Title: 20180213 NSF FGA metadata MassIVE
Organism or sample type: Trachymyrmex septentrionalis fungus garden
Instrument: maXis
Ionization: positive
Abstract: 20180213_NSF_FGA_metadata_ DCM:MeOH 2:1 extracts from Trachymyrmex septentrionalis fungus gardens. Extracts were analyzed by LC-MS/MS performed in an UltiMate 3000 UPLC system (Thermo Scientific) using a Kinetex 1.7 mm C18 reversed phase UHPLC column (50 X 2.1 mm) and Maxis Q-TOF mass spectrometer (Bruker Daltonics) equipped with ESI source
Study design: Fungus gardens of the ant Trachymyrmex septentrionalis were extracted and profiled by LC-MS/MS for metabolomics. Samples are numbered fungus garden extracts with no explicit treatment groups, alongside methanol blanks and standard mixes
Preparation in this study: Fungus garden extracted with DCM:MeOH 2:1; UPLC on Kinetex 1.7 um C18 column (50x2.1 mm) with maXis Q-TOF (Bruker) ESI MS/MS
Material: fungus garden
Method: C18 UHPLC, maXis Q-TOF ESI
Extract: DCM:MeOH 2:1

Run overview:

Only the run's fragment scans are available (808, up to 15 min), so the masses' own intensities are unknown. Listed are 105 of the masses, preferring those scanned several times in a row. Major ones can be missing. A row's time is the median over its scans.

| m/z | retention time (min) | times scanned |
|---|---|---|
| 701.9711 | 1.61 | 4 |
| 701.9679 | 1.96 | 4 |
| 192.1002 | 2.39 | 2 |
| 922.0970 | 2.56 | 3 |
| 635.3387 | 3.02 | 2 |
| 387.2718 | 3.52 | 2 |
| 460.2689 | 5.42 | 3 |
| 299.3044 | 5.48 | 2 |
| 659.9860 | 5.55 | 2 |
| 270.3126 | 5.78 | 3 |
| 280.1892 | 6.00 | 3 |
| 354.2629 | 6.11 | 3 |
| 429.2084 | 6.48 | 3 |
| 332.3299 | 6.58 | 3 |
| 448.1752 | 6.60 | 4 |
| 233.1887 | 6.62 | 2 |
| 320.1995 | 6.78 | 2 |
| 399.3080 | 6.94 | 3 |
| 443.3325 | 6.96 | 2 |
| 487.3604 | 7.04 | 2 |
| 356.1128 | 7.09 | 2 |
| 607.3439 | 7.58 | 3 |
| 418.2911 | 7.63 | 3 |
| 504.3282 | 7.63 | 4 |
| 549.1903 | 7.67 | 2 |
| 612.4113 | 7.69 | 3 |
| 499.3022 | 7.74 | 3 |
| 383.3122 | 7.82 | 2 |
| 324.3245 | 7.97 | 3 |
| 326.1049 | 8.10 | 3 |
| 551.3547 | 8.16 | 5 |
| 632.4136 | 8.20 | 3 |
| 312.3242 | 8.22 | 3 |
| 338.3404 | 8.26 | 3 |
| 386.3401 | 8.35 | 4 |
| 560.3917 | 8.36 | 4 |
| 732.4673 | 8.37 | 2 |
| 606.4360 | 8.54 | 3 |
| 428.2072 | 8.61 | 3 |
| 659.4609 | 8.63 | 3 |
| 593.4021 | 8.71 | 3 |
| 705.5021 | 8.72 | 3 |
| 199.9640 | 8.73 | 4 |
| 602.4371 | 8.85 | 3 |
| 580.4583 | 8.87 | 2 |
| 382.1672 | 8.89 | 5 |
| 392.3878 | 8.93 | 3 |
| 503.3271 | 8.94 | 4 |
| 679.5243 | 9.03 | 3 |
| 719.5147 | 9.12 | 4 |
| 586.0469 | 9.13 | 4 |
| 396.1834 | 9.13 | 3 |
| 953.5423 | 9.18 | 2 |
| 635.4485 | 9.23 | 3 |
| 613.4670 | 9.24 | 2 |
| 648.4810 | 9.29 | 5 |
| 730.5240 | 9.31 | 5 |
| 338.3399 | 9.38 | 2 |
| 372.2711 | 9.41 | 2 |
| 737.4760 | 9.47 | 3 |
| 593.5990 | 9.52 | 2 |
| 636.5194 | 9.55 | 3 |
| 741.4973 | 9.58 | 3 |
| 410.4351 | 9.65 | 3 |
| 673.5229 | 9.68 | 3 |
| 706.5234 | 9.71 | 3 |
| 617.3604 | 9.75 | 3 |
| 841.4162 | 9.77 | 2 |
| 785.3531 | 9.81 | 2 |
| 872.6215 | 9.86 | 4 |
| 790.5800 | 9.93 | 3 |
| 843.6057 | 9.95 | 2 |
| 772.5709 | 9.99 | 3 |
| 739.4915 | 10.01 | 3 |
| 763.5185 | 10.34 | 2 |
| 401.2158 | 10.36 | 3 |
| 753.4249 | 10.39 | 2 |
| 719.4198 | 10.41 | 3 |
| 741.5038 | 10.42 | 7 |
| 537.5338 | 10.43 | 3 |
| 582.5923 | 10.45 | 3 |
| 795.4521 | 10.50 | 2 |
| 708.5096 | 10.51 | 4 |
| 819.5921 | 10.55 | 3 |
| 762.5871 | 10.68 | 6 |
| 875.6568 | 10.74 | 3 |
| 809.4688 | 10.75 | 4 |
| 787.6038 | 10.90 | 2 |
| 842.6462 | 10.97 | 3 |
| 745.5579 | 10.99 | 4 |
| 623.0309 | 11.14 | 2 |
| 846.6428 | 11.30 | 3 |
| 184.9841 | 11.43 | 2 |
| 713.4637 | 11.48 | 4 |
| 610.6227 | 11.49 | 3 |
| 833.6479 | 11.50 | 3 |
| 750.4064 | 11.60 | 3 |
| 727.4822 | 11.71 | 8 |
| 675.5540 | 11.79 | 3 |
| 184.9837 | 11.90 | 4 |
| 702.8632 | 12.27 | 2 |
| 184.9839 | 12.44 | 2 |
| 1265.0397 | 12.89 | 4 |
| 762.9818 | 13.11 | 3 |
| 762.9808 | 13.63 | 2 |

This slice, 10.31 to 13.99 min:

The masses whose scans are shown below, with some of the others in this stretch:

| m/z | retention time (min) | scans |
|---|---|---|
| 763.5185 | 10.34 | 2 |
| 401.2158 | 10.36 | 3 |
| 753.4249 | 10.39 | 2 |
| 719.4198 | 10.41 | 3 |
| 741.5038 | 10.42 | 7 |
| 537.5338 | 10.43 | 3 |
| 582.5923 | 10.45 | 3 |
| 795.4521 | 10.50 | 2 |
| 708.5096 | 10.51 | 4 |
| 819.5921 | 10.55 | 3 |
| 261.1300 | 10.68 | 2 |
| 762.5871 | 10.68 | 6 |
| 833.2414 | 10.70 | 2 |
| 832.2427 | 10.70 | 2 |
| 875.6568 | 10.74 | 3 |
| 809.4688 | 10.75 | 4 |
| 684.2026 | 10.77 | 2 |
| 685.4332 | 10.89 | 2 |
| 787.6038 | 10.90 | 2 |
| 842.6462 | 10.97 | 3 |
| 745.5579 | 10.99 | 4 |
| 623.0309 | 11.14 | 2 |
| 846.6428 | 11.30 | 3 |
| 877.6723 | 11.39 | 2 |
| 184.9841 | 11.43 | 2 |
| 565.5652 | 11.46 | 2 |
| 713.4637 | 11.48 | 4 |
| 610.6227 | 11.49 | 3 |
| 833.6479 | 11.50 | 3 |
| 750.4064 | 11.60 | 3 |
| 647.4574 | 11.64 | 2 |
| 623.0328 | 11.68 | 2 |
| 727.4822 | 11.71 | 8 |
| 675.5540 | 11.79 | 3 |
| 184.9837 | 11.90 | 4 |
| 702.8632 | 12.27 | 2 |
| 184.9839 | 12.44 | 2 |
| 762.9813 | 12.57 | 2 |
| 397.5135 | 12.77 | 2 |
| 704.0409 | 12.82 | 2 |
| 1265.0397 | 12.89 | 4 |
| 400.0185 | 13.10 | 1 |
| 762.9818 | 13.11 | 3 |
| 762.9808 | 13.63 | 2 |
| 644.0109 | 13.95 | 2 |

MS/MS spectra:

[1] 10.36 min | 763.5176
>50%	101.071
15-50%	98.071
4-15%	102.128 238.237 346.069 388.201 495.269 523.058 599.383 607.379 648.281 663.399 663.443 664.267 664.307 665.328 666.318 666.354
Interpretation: Low-mass fragments fit 102.128 C6H16N+, 101.071 C4H9N2O+. No confident formula. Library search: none.

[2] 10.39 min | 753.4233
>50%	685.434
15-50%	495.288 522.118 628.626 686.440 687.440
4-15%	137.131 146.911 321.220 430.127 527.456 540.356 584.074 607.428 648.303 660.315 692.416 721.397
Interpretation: Mass differences fit CH4O to 721.397. No confident formula. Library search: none.

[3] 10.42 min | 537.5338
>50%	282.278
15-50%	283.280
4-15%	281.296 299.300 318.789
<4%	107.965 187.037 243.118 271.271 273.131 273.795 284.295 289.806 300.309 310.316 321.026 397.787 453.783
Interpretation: Tentatively N-[2-(hexadecanoylamino)ethyl]hexadecanamide, CCCCCCCCCCCCCCCC(=O)NCCNC(=O)CCCCCCCCCCCCCCC or a related isomer (C34H68N2O2, [M+H]+). Likely class: Fatty Acyls. This scan alone may not settle the call.
Annotated peaks:
- m/z 281.296 C18H37N2+
- m/z 282.278 C18H36NO+

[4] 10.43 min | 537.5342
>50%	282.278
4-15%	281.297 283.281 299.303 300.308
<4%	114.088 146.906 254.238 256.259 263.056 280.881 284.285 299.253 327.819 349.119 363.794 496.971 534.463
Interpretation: Tentatively N-[2-(hexadecanoylamino)ethyl]hexadecanamide, CCCCCCCCCCCCCCCC(=O)NCCNC(=O)CCCCCCCCCCCCCCC or a related isomer (C34H68N2O2, [M+H]+). Likely class: Fatty Acyls. This scan alone may not settle the call.
Annotated peaks:
- m/z 281.297 C18H37N2+
- m/z 282.278 C18H36NO+
- m/z 299.303 C18H39N2O+

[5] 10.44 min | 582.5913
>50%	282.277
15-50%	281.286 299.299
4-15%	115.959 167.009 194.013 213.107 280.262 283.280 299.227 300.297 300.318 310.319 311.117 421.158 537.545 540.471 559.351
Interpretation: Ion C36H76N3O2+, likely [M+NH4]+ of C36H72N2O2; structure open. This scan alone may not settle the call.
Possible structures for C36H72N2O2 [M+NH4]+ (probability):
- 25% N-[2-(hexadecanoylamino)ethyl]octadecanamide, CCCCCCCCCCCCCCCCCC(=O)NCCNC(=O)CCCCCCCCCCCCCCC
- 75% other
Annotated peaks:
- m/z 280.262 C18H34NO+
- m/z 282.277 C18H36NO+
- m/z 310.319 C19H40N3+

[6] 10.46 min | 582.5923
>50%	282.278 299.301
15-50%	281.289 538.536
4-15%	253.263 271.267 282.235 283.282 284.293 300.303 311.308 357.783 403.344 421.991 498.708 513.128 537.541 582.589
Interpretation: Ion formula probably C36H76N3O2+. This scan alone may not settle the call.

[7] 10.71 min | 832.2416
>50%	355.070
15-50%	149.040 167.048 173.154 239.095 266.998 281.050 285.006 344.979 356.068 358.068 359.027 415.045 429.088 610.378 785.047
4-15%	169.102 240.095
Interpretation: Low-mass fragments fit 173.154 C10H21O2+, 169.102 C13H13+. No confident formula. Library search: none.

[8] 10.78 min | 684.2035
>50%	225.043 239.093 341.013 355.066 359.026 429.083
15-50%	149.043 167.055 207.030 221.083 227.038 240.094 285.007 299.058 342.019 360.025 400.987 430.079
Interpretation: Reads as siloxane background ion.

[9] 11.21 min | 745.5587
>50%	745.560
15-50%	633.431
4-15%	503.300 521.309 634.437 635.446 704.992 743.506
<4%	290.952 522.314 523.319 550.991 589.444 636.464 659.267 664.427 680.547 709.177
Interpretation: Ion formula probably C45H77O8+. This scan alone may not settle the call.
Annotated peaks:
- m/z 503.300 C29H43O7+
- m/z 521.309 C29H45O8+
- m/z 589.444 C36H61O6+ (loss of C9H16O2)
- m/z 633.431 C37H61O8+ (loss of C8H16)
- m/z 635.446 C37H63O8+ (loss of C8H14)
- m/z 745.560 precursor

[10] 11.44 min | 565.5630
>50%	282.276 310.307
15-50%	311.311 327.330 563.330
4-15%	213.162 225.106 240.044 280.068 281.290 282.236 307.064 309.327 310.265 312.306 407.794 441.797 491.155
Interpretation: Composition C36H73N2O2+; not identified further. This scan alone may not settle the call. Much of the strong signal is not assigned to this ion.

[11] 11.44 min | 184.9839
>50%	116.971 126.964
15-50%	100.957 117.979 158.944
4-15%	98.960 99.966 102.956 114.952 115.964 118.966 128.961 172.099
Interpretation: Reads as inorganic or metal-containing ion.

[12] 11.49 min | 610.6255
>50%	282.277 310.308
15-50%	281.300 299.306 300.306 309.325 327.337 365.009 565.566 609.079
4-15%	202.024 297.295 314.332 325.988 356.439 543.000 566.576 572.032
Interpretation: Mass differences fit C2H7N to 565.566. Tentative formulas, best first: C38H80N3O2+, score 0.16. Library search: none.

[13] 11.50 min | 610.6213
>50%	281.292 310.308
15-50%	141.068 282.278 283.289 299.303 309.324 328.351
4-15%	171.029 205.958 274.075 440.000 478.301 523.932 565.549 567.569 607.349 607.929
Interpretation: Tentative formulas, best first: C38H80N3O2+, score 0.29. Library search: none.

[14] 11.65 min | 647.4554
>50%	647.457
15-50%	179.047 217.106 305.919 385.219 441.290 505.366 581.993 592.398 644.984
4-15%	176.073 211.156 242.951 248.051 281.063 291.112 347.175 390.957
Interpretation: Ion formula probably C42H64O3P+. This spectrum alone may not be enough to confirm it.

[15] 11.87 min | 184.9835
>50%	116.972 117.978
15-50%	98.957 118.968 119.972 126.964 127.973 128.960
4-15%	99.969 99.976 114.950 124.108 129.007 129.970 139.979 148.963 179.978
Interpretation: Reads as inorganic or metal-containing ion.

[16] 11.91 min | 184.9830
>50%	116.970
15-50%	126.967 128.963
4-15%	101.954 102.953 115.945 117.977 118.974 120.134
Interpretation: Reads as inorganic or metal-containing ion.

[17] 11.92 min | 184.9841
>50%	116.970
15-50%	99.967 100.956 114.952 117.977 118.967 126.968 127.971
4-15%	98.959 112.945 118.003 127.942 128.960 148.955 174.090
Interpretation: Reads as inorganic or metal-containing ion.

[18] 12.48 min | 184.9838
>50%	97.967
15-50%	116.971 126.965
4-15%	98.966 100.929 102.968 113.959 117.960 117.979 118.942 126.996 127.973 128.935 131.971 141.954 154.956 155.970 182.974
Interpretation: Reads as inorganic or metal-containing ion.

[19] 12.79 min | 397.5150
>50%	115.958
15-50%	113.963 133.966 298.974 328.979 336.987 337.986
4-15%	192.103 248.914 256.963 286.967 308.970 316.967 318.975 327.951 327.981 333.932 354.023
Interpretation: Reads as inorganic or metal-containing ion. This scan alone may not settle the call.

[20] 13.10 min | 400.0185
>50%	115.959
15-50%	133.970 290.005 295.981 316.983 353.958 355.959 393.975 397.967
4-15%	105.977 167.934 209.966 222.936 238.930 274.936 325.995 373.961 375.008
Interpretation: No confident formula. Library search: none.

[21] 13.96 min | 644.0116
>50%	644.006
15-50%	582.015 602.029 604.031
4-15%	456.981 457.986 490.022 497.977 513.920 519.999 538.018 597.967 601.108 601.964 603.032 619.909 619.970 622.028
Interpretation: Mass differences fit C3H6 to 601.964, C2H6O to 597.967. No confident formula. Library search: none.

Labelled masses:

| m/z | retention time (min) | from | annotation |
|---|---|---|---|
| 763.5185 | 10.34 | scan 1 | unknown |
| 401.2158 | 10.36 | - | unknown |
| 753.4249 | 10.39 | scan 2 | unknown |
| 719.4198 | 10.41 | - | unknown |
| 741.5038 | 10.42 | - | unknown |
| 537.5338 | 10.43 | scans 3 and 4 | tentatively N-[2-(hexadecanoylamino)ethyl]hexadecanamide or an isomer, C34H68N2O2 [M+H]+, usually a lab contaminant |
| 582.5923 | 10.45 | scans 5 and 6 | probably C36H72N2O2 [M+NH4]+ |
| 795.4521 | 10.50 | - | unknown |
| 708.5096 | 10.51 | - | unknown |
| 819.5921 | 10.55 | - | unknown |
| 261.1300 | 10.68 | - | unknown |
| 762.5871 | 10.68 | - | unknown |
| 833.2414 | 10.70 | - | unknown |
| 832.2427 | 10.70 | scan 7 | unknown |
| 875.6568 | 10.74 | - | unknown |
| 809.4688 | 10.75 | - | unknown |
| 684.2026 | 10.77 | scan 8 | probably a siloxane background ion |
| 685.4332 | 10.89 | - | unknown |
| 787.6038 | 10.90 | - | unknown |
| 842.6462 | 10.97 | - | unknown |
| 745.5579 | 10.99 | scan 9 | tentatively C45H77O8+ |
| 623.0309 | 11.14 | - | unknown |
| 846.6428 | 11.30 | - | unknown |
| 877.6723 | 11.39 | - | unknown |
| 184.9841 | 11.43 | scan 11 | probably an inorganic or metal-containing ion |
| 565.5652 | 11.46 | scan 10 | probably C36H73N2O2+ (the spectrum may be mixed) |
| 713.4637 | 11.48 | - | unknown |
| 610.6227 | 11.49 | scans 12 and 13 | unknown |
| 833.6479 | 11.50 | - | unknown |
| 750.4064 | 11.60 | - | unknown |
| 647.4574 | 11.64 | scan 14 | tentatively C42H64O3P+ |
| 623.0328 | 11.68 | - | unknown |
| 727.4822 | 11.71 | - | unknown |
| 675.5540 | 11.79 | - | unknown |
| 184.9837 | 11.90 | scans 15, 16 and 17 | probably an inorganic or metal-containing ion |
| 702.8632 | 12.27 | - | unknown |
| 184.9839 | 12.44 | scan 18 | probably an inorganic or metal-containing ion |
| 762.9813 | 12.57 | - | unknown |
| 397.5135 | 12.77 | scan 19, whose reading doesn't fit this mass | unknown |
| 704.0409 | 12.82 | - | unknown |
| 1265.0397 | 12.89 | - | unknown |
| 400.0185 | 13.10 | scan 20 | unknown |
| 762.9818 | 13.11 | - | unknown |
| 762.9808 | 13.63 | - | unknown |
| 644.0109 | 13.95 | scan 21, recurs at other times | unknown (perhaps background, or a peak's tail) |